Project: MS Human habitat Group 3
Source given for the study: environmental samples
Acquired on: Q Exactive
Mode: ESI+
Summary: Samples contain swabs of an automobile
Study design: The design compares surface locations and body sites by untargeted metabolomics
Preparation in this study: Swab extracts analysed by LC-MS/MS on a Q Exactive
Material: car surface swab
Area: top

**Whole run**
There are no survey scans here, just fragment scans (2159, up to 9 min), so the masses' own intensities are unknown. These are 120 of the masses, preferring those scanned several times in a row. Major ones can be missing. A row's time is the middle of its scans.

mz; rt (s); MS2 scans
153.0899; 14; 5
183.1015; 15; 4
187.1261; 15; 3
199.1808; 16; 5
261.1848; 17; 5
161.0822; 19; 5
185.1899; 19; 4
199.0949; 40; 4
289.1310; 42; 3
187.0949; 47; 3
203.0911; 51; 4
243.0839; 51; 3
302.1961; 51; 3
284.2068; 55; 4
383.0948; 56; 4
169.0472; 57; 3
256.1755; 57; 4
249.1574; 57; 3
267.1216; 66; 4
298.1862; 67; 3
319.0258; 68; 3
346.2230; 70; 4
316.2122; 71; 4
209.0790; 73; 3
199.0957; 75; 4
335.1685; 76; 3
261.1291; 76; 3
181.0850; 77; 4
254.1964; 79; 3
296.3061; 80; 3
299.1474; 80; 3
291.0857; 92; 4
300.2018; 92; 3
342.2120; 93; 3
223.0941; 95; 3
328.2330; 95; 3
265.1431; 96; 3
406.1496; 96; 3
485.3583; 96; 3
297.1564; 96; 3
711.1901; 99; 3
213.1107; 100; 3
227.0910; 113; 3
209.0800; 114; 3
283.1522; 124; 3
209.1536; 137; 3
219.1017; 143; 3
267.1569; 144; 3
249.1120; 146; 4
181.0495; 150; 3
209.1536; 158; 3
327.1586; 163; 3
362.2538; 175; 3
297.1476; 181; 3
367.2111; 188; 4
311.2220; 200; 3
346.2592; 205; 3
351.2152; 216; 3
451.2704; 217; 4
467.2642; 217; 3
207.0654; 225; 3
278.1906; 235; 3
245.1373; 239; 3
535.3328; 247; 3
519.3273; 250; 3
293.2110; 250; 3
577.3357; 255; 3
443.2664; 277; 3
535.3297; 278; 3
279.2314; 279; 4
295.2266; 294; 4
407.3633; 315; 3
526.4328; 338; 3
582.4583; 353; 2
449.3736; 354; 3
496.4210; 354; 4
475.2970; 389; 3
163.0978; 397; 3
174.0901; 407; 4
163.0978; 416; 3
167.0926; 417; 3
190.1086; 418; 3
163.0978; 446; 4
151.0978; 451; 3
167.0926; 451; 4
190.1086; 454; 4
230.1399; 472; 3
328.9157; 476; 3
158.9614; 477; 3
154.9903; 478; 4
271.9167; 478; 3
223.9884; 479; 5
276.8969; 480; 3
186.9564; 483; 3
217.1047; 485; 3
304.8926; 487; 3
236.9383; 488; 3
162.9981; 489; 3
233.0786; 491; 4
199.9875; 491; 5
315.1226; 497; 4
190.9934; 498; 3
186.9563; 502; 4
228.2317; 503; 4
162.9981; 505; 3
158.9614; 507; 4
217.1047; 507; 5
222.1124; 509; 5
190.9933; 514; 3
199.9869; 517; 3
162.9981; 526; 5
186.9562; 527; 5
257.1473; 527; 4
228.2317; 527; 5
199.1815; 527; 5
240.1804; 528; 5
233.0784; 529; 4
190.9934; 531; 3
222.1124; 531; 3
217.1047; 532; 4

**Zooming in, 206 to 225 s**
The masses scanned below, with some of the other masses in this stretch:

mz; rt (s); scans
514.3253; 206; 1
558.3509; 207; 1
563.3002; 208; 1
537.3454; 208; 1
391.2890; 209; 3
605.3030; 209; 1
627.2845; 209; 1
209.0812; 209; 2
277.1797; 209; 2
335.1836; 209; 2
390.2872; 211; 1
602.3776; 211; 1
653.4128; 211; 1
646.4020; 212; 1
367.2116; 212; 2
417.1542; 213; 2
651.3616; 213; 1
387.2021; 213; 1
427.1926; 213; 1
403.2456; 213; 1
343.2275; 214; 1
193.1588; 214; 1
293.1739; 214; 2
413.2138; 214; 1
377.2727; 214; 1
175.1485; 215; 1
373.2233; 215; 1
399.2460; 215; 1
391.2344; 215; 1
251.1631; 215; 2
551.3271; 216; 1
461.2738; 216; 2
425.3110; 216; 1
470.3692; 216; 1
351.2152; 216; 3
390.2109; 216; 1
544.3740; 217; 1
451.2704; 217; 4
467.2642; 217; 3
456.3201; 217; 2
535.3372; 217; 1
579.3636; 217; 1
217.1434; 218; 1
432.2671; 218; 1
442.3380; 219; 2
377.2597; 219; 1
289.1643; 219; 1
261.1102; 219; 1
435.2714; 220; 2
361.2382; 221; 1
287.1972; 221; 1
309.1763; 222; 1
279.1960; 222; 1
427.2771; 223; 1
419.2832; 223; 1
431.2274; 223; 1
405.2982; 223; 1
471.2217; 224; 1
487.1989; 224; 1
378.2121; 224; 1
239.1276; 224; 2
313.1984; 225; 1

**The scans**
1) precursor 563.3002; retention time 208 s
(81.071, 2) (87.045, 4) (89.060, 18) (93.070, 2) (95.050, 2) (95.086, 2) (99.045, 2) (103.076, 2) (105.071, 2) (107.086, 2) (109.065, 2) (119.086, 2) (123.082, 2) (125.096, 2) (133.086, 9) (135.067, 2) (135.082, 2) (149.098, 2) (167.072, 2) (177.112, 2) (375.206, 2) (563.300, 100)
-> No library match. No confident formula. Small ions: 125.096 C8H13O+, 119.086 C9H11+, 109.065 C7H9O+, 107.086 C8H11+, 103.076 C5H11O2+, 99.045 C5H7O2+, 95.086 C7H11+, 95.050 C6H7O+, 93.070 C7H9+, 89.060 C4H9O2+, 87.045 C4H7O2+.

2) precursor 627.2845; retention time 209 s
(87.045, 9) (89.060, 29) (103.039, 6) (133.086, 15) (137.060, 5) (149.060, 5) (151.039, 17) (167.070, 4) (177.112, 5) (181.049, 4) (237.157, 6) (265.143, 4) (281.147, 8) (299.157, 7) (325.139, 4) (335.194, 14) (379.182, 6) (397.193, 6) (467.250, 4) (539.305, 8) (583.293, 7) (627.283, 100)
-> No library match. No confident formula. Small ions: 103.039 C4H7O3+, 89.060 C4H9O2+, 87.045 C4H7O2+.

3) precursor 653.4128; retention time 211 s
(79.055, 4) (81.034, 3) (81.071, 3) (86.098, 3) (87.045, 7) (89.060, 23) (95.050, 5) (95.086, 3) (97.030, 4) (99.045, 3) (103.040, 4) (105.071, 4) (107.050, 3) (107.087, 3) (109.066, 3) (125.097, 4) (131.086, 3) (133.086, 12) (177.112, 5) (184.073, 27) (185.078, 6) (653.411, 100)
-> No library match. No confident formula. Small ions: 95.050 C6H7O+, 89.060 C4H9O2+, 87.045 C4H7O2+.

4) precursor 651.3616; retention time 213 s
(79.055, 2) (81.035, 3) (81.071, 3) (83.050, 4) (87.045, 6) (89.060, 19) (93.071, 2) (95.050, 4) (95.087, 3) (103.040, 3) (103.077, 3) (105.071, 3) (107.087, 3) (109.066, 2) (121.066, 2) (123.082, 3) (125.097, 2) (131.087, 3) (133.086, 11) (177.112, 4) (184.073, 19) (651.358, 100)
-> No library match. No confident formula. Small ions: 95.050 C6H7O+, 89.060 C4H9O2+, 87.045 C4H7O2+.

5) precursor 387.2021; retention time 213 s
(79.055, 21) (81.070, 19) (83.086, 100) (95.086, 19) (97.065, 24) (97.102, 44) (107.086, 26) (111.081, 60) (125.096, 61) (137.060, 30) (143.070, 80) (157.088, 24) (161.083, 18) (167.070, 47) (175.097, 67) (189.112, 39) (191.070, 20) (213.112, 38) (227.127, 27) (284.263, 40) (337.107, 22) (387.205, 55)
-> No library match. Formula candidates: C20H27N4O4+ 0.33; C19H31O8+ 0.19. Small ions: 161.083 C8H9N4+, 143.070 C7H11O3+, 125.096 C8H13O+, 111.081 C7H11O+, 107.086 C8H11+, 97.102 C7H13+, 97.065 C6H9O+, 95.086 C7H11+, 83.086 C6H11+, 81.070 C6H9+, 79.055 C6H7+.

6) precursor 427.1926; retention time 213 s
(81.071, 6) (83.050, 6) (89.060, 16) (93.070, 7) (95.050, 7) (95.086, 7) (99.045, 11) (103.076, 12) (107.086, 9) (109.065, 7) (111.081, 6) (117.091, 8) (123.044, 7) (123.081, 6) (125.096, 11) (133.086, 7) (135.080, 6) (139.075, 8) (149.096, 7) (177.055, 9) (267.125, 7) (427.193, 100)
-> Best ion formula, uncertain: C19H32NaO9+.
Peaks:
  81.071 = C6H9+
  83.050 = C5H7O+
  89.060 = C4H9O2+
  93.070 = C7H9+
  95.050 = C6H7O+
  95.086 = C7H11+
  99.045 = C5H7O2+
  103.076 = C5H11O2+
  107.086 = C8H11+
  109.065 = C7H9O+
  111.081 = C7H11O+
  117.091 = C6H13O2+
  123.044 = C7H7O2+
  125.096 = C8H13O+
  139.075 = C8H11O2+
  149.096 = C10H13O+
  177.055 = C10H9O3+
  427.193 = C19H32NaO9+ precursor

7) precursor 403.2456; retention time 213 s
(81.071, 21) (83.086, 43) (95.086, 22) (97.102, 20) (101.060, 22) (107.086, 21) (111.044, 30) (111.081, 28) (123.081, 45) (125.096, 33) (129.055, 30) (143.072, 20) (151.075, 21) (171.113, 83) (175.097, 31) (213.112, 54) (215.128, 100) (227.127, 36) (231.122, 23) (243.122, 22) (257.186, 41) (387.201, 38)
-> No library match. No confident formula. Small ions: 171.113 C8H15N2O2+, 129.055 C6H9O3+, 125.096 C8H13O+, 111.081 C7H11O+, 111.044 C6H7O2+, 107.086 C8H11+, 101.060 C5H9O2+, 97.102 C7H13+, 95.086 C7H11+, 83.086 C6H11+, 81.071 C6H9+.

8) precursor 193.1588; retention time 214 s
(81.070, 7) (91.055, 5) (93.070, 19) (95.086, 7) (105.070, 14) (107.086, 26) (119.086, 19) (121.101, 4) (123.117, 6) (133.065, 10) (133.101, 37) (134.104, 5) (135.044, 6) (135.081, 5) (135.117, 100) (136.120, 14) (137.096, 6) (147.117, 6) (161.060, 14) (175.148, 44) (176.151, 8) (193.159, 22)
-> Ion C13H21O+, likely [M+H]+ of C13H20O; structure open.
Peaks:
  81.070 = C6H9+
  91.055 = C7H7+
  93.070 = C7H9+
  95.086 = C7H11+
  105.070 = C8H9+
  107.086 = C8H11+
  119.086 = C9H11+
  123.117 = C9H15+
  135.117 = C10H15+
  137.096 = C9H13O+
  147.117 = C11H15+
  175.148 = C13H19+
  193.159 = C13H21O+ precursor
Possible structures for C13H20O [M+H]+ (probability):
  0.10 Ionone, CC(=O)C=CC1C(C)=CCCC1(C)C
  0.05 1-(3-methyl-6-prop-1-en-2-ylcyclohex-2-en-1-yl)propan-2-one, C=C(C)C1CCC(C)=CC1CC(C)=O
  0.04 pseudoionone, CC(=O)C=CC=C(C)CCC=C(C)C
  0.81 other

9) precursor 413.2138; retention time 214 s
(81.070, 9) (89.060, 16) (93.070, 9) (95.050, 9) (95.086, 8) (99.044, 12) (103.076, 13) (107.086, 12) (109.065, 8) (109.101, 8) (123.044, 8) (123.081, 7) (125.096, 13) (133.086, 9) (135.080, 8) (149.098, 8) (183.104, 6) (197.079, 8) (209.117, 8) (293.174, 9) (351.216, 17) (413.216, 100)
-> Ion C19H34NaO8+, likely [M+Na]+ of C19H34O8; structure open. Another ion of the same compound would help confirm this.
Peaks:
  81.070 = C6H9+
  89.060 = C4H9O2+
  93.070 = C7H9+
  95.050 = C6H7O+
  95.086 = C7H11+
  99.044 = C5H7O2+
  103.076 = C5H11O2+
  107.086 = C8H11+
  109.065 = C7H9O+
  109.101 = C8H13+
  123.044 = C7H7O2+
  125.096 = C8H13O+
  197.079 = C8H14NaO4+
  209.117 = C12H17O3+
  413.216 = C19H34NaO8+ precursor

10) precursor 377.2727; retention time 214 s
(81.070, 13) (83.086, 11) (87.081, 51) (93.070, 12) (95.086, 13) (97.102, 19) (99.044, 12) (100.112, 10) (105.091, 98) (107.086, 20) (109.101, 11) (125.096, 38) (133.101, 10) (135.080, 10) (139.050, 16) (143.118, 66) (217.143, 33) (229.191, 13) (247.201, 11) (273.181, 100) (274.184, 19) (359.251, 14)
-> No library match. No confident formula. Small ions: 139.050 C6H7N2O2+, 125.096 C8H13O+, 109.101 C8H13+, 107.086 C8H11+, 105.091 C5H13O2+, 100.112 C6H14N+, 99.044 C5H7O2+, 97.102 C7H13+, 95.086 C7H11+, 93.070 C7H9+, 87.081 C5H11O+, 83.086 C6H11+, 81.070 C6H9+.

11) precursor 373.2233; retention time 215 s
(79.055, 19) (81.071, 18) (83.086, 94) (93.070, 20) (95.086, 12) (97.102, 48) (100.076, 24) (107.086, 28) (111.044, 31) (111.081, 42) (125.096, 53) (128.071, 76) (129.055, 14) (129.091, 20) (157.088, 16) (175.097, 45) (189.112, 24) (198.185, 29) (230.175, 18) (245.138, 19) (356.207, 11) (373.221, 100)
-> Best ion formula, uncertain: C19H33O7+. Another ion of the same compound would help confirm this.
Peaks:
  79.055 = C6H7+
  81.071 = C6H9+
  83.086 = C6H11+
  93.070 = C7H9+
  95.086 = C7H11+
  97.102 = C7H13+
  107.086 = C8H11+
  111.044 = C6H7O2+
  111.081 = C7H11O+
  125.096 = C8H13O+
  129.055 = C6H9O3+
  129.091 = C7H13O2+
  175.097 = C8H15O4+
  189.112 = C9H17O4+
  373.221 = C19H33O7+ precursor

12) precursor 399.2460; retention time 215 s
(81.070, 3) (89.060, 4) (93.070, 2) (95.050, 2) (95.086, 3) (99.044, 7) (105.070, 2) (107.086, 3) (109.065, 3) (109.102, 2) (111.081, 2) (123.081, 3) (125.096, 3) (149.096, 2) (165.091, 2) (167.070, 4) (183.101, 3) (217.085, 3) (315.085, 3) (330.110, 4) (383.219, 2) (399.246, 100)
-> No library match. No confident formula. Small ions: 149.096 C10H13O+, 125.096 C8H13O+, 111.081 C7H11O+, 109.102 C8H13+, 109.065 C7H9O+, 107.086 C8H11+, 105.070 C8H9+, 99.044 C5H7O2+, 95.086 C7H11+, 95.050 C6H7O+, 93.070 C7H9+, 89.060 C4H9O2+, 81.070 C6H9+.

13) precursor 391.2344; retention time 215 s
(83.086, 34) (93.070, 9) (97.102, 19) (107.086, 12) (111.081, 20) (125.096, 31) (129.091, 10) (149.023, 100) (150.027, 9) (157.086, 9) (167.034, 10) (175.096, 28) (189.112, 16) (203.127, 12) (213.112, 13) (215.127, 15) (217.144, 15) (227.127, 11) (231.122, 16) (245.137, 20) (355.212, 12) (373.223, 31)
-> Best ion formula, uncertain: C19H35O8+.
Peaks:
  83.086 = C6H11+
  93.070 = C7H9+
  97.102 = C7H13+
  107.086 = C8H11+
  111.081 = C7H11O+
  125.096 = C8H13O+
  129.091 = C7H13O2+
  149.023 = C8H5O3+
  157.086 = C8H13O3+
  167.034 = C8H7O4+
  175.096 = C8H15O4+
  189.112 = C9H17O4+
  203.127 = C10H19O4+
  213.112 = C11H17O4+
  215.127 = C11H19O4+
  217.144 = C11H21O4+
  231.122 = C11H19O5+
  355.212 = C19H31O6+
  373.223 = C19H33O7+

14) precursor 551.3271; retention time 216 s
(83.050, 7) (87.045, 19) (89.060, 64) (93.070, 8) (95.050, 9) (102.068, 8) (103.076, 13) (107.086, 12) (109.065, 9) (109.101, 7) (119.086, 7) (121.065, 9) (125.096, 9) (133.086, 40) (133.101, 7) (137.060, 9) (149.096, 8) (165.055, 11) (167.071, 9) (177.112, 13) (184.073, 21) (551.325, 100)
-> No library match. No confident formula. Small ions: 167.071 C9H11O3+, 149.096 C10H13O+, 125.096 C8H13O+, 121.065 C8H9O+, 119.086 C9H11+, 109.101 C8H13+, 109.065 C7H9O+, 107.086 C8H11+, 103.076 C5H11O2+, 95.050 C6H7O+, 93.070 C7H9+, 89.060 C4H9O2+, 87.045 C4H7O2+, 83.050 C5H7O+.

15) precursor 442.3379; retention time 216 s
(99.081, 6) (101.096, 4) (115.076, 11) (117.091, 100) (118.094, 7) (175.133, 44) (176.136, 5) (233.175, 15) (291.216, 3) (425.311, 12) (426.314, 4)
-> Likely PPG (7), CC(O)COC(C)COC(C)COC(C)COC(C)COC(C)COC(C)CO (C21H44O8, [M+NH4]+). Likely class: Organooxygen compounds.
Peaks:
  99.081 = C6H11O+
  115.076 = C6H11O2+
  117.091 = C6H13O2+
  175.133 = C9H19O3+
  233.175 = C12H25O4+
  425.311 = C21H45O8+
Possible structures for C21H44O8 [M+NH4]+ (probability):
  0.75 PPG (7), CC(O)COC(C)COC(C)COC(C)COC(C)COC(C)COC(C)CO
  0.04 CC(O)COCC(C)OCC(C)OCC(C)OCC(C)OCC(C)OCC(C)O
  0.21 other

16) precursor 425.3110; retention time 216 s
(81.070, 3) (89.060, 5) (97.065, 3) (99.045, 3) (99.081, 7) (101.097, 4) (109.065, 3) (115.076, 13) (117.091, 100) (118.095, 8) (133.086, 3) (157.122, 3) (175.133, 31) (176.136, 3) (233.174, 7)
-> Comes out with scan 15, and together they fit one molecule, C21H44O8, as [M+NH4]+ there and [M+H]+ here. [M+H]+ of C21H44O8; probably PPG (7), CC(O)COC(C)COC(C)COC(C)COC(C)COC(C)COC(C)CO or a near isomer. Likely class: Organooxygen compounds.
Peaks:
  89.060 = C4H9O2+
  99.081 = C6H11O+
  101.097 = C6H13O+
  115.076 = C6H11O2+
  117.091 = C6H13O2+
  175.133 = C9H19O3+
  233.174 = C12H25O4+
Possible structures for C21H44O8 [M+H]+ (probability):
  0.34 PPG (7), CC(O)COC(C)COC(C)COC(C)COC(C)COC(C)COC(C)CO
  0.05 OCCCOCCCOCCCOCCCOCCCOCCCOCCCO
  0.04 CC(O)COCC(C)OCC(C)OCC(C)OCC(C)OCC(C)OCC(C)O
  0.57 other

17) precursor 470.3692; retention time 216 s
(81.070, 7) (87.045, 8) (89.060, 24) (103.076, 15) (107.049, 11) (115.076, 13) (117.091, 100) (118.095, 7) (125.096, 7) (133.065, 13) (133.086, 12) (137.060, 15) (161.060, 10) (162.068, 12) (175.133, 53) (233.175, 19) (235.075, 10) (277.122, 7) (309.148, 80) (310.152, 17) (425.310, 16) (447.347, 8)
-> Ion C23H52NO8+, likely [M+NH4]+ of C23H48O8; structure open. A better scan would help confirm this.
Peaks:
  81.070 = C6H9+
  87.045 = C4H7O2+
  89.060 = C4H9O2+
  103.076 = C5H11O2+
  107.049 = C7H7O+
  115.076 = C6H11O2+
  117.091 = C6H13O2+
  125.096 = C8H13O+
  133.065 = C9H9O+
  137.060 = C8H9O2+
  161.060 = C10H9O2+
  162.068 = C10H10O2+•
  175.133 = C9H19O3+
  233.175 = C12H25O4+
  425.310 = C21H45O8+
Possible structures for C23H48O8 [M+NH4]+ (probability):
  0.24 CCOCC(C)OCC(C)OCC(C)OCC(C)OCC(C)OCC(C)OCC(C)O
  0.06 CCOC(C)COC(C)COC(C)COC(C)COC(C)COC(C)COC(C)CO
  0.70 other

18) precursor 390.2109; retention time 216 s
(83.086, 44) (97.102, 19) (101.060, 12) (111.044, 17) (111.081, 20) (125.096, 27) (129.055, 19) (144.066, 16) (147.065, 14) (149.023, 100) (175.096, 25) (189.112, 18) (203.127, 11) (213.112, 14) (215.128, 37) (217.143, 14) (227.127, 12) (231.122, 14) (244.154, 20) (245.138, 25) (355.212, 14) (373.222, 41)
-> Best ion formula, uncertain: C18H32NO8+.
Peaks:
  83.086 = C6H11+
  97.102 = C7H13+
  101.060 = C5H9O2+
  111.044 = C6H7O2+
  111.081 = C7H11O+
  125.096 = C8H13O+
  129.055 = C6H9O3+
  147.065 = C6H11O4+
  149.023 = C8H5O3+
  175.096 = C8H15O4+
  189.112 = C9H17O4+
  203.127 = C10H19O4+
  213.112 = C11H17O4+
  215.128 = C11H19O4+
  217.143 = C11H21O4+
  227.127 = C12H19O4+
  231.122 = C11H19O5+
  244.154 = C12H22NO4+

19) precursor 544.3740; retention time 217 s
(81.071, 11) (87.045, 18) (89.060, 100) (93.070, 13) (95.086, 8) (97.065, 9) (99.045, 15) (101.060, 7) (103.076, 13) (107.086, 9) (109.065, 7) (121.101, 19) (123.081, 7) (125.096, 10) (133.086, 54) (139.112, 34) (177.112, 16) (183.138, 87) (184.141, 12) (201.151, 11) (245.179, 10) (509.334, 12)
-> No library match. Formula candidates: C27H56NNaO6P+ 0.12. Small ions: 139.112 C9H15O+, 125.096 C8H13O+, 121.101 C9H13+, 109.065 C7H9O+, 107.086 C8H11+, 103.076 C5H11O2+, 101.060 C5H9O2+, 99.045 C5H7O2+, 97.065 C6H9O+, 95.086 C7H11+, 93.070 C7H9+, 89.060 C4H9O2+, 87.045 C4H7O2+, 81.071 C6H9+.

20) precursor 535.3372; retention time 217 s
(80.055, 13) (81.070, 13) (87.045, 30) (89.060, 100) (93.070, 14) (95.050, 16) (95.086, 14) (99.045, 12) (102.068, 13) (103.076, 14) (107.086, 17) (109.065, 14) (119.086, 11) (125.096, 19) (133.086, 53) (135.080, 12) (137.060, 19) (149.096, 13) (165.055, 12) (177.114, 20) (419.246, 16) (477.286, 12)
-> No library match. Formula candidates: C29H47N2O7+ 0.49. Small ions: 149.096 C10H13O+, 125.096 C8H13O+, 119.086 C9H11+, 109.065 C7H9O+, 107.086 C8H11+, 103.076 C5H11O2+, 99.045 C5H7O2+, 95.086 C7H11+, 95.050 C6H7O+, 93.070 C7H9+, 89.060 C4H9O2+, 87.045 C4H7O2+, 81.070 C6H9+.

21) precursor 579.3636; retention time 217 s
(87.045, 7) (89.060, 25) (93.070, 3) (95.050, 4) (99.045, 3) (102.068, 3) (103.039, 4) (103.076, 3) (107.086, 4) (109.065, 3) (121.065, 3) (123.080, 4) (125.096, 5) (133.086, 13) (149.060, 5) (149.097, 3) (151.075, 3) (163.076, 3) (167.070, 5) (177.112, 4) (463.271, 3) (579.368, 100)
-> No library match. No confident formula. Small ions: 125.096 C8H13O+, 121.065 C8H9O+, 109.065 C7H9O+, 107.086 C8H11+, 103.039 C4H7O3+, 99.045 C5H7O2+, 95.050 C6H7O+, 93.070 C7H9+, 89.060 C4H9O2+, 87.045 C4H7O2+.

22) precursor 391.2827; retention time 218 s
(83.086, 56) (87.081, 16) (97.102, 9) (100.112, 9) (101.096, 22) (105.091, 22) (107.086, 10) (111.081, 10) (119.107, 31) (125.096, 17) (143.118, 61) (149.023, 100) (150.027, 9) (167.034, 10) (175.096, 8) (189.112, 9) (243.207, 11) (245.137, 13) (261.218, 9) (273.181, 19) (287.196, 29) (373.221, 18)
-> Ion C24H39O4+, likely [M+H]+ of C24H38O4; structure open. A better scan would help confirm this.
Peaks:
  83.086 = C6H11+
  87.081 = C5H11O+
  97.102 = C7H13+
  101.096 = C6H13O+
  105.091 = C5H13O2+
  107.086 = C8H11+
  111.081 = C7H11O+
  119.107 = C6H15O2+
  125.096 = C8H13O+
  149.023 = C8H5O3+
  167.034 = C8H7O4+
  175.096 = C8H15O4+
  189.112 = C9H17O4+
Possible structures for C24H38O4 [M+H]+ (probability):
  0.06 Dioctyl Phthalate, CCCCCCCCOC(=O)c1ccccc1C(=O)OCCCCCCCC
  0.04 bis[(2E)-3,7-dimethylocta-2,6-dienyl] butanedioate, CC(C)=CCCC(C)=CCOC(=O)CCC(=O)OCC=C(C)CCC=C(C)C
  0.90 other

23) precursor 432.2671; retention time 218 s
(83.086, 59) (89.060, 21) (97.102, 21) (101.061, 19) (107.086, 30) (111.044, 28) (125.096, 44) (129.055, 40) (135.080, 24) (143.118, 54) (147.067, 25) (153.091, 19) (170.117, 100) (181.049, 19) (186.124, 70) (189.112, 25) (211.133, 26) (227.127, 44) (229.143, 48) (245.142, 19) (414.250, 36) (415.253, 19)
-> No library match. No confident formula. Small ions: 170.117 C9H16NO2+, 147.067 C7H7N4+, 143.118 C7H15N2O+, 129.055 C6H9O3+, 125.096 C8H13O+, 111.044 C6H7O2+, 107.086 C8H11+, 97.102 C7H13+, 89.060 C4H9O2+, 83.086 C6H11+.

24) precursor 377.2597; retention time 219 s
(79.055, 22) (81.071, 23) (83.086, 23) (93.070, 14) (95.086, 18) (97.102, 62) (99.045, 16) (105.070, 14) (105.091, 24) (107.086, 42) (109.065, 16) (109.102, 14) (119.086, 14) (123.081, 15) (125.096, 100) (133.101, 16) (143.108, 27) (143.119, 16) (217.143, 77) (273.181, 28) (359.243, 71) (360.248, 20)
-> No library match. No confident formula. Small ions: 125.096 C8H13O+, 119.086 C9H11+, 109.102 C8H13+, 109.065 C7H9O+, 107.086 C8H11+, 105.091 C5H13O2+, 105.070 C8H9+, 99.045 C5H7O2+, 97.102 C7H13+, 95.086 C7H11+, 93.070 C7H9+, 83.086 C6H11+, 81.071 C6H9+, 79.055 C6H7+.

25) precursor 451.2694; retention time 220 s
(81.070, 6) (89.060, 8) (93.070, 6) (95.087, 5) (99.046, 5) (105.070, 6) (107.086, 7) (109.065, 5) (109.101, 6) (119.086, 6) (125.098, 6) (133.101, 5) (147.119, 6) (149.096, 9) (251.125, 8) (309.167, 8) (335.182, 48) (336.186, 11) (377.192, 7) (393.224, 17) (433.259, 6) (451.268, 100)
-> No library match. No confident formula. Mass differences fit H2O to 433.259. Small ions: 149.096 C10H13O+, 119.086 C9H11+, 109.101 C8H13+, 109.065 C7H9O+, 107.086 C8H11+, 105.070 C8H9+, 93.070 C7H9+, 89.060 C4H9O2+, 81.070 C6H9+.

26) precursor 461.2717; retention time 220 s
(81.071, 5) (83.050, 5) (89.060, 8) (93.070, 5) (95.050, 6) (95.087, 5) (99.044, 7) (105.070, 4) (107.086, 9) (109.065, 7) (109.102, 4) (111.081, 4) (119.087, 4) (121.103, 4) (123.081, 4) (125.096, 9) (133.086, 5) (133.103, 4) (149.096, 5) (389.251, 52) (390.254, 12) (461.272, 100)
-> Best ion formula, uncertain: C21H42NaO9+. The call may need more than this one scan.
Peaks:
  81.071 = C6H9+
  83.050 = C5H7O+
  89.060 = C4H9O2+
  93.070 = C7H9+
  95.050 = C6H7O+
  99.044 = C5H7O2+
  105.070 = C8H9+
  107.086 = C8H11+
  109.065 = C7H9O+
  109.102 = C8H13+
  111.081 = C7H11O+
  125.096 = C8H13O+
  149.096 = C10H13O+
  389.251 = C18H38NaO7+
  461.272 = C21H42NaO9+ precursor
Possible structures for C21H42O9 [M+Na]+ (probability):
  0.29 CCCCCCOCCOCCOCCOCCOCCOCCOCCC(=O)O
  0.04 CC(O)COC(C)COC(C)COC(C)COC(C)COC(C)COCCC(=O)O
  0.67 other

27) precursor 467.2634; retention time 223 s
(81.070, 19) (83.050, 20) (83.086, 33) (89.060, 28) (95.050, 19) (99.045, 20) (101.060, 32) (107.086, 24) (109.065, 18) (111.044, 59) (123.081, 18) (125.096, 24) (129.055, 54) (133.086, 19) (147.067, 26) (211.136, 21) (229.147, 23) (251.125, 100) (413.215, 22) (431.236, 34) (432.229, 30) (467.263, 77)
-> Best ion formula, uncertain: C25H39O8+.
Peaks:
  81.070 = C6H9+
  83.050 = C5H7O+
  83.086 = C6H11+
  89.060 = C4H9O2+
  95.050 = C6H7O+
  99.045 = C5H7O2+
  101.060 = C5H9O2+
  107.086 = C8H11+
  109.065 = C7H9O+
  111.044 = C6H7O2+
  125.096 = C8H13O+
  129.055 = C6H9O3+
  467.263 = C25H39O8+ precursor

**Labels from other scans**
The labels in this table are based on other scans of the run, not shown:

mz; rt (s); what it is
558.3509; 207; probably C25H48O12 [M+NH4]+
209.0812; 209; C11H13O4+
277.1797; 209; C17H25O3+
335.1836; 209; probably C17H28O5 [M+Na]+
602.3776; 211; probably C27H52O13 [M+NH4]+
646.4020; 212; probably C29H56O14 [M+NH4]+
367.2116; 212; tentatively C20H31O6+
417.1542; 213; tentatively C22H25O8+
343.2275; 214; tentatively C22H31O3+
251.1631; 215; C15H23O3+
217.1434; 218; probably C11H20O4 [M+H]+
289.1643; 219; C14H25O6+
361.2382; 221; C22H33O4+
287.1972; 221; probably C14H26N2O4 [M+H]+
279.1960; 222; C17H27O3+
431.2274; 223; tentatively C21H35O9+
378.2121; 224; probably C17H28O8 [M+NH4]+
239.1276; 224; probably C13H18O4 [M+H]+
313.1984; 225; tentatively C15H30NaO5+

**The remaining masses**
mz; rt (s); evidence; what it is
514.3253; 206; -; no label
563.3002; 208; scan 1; no label
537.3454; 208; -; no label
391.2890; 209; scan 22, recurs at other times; probably C24H38O4 [M+H]+ (perhaps background, or a peak's tail)
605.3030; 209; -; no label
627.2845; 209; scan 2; no label
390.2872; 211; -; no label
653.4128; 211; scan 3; no label
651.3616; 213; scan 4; no label
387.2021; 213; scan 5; no label
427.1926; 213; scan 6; tentatively C19H32NaO9+
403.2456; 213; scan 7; no label
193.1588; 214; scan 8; probably C13H20O [M+H]+
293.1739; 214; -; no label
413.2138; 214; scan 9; probably C19H34O8 [M+Na]+
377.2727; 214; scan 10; no label
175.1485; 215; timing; probably [M+H-H2O]+ of the molecule that gives 193.1588 (C13H20O)
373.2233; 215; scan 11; tentatively C19H33O7+
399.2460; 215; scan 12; no label
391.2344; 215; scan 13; tentatively C19H35O8+
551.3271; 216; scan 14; no label
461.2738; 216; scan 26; tentatively C21H42NaO9+
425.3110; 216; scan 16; likely PPG (7) or an isomer, C21H44O8 [M+H]+, usually a lab contaminant
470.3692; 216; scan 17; probably C23H48O8 [M+NH4]+
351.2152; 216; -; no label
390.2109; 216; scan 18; tentatively C18H32NO8+
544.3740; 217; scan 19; no label
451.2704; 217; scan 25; no label
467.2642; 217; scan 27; tentatively C25H39O8+
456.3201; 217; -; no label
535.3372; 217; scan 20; no label
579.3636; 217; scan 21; no label
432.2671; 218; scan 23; no label
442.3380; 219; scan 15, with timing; probably [M+NH4]+ of the molecule that gives 425.3110 (likely PPG (7) or an isomer), usually a lab contaminant
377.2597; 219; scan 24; no label
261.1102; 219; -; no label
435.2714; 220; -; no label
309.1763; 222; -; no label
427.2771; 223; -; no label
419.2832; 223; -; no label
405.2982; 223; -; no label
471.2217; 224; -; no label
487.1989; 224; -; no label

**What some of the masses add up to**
- At 214 s, 2 masses probably come from one molecule, C13H20O: 193.1588 [M+H]+ and 175.1485 [M+H-H2O]+.
- At 216 s, 2 masses probably come from one molecule, likely PPG (7) or an isomer (C21H44O8), usually a lab contaminant: 425.3110 [M+H]+ and 442.3380 [M+NH4]+.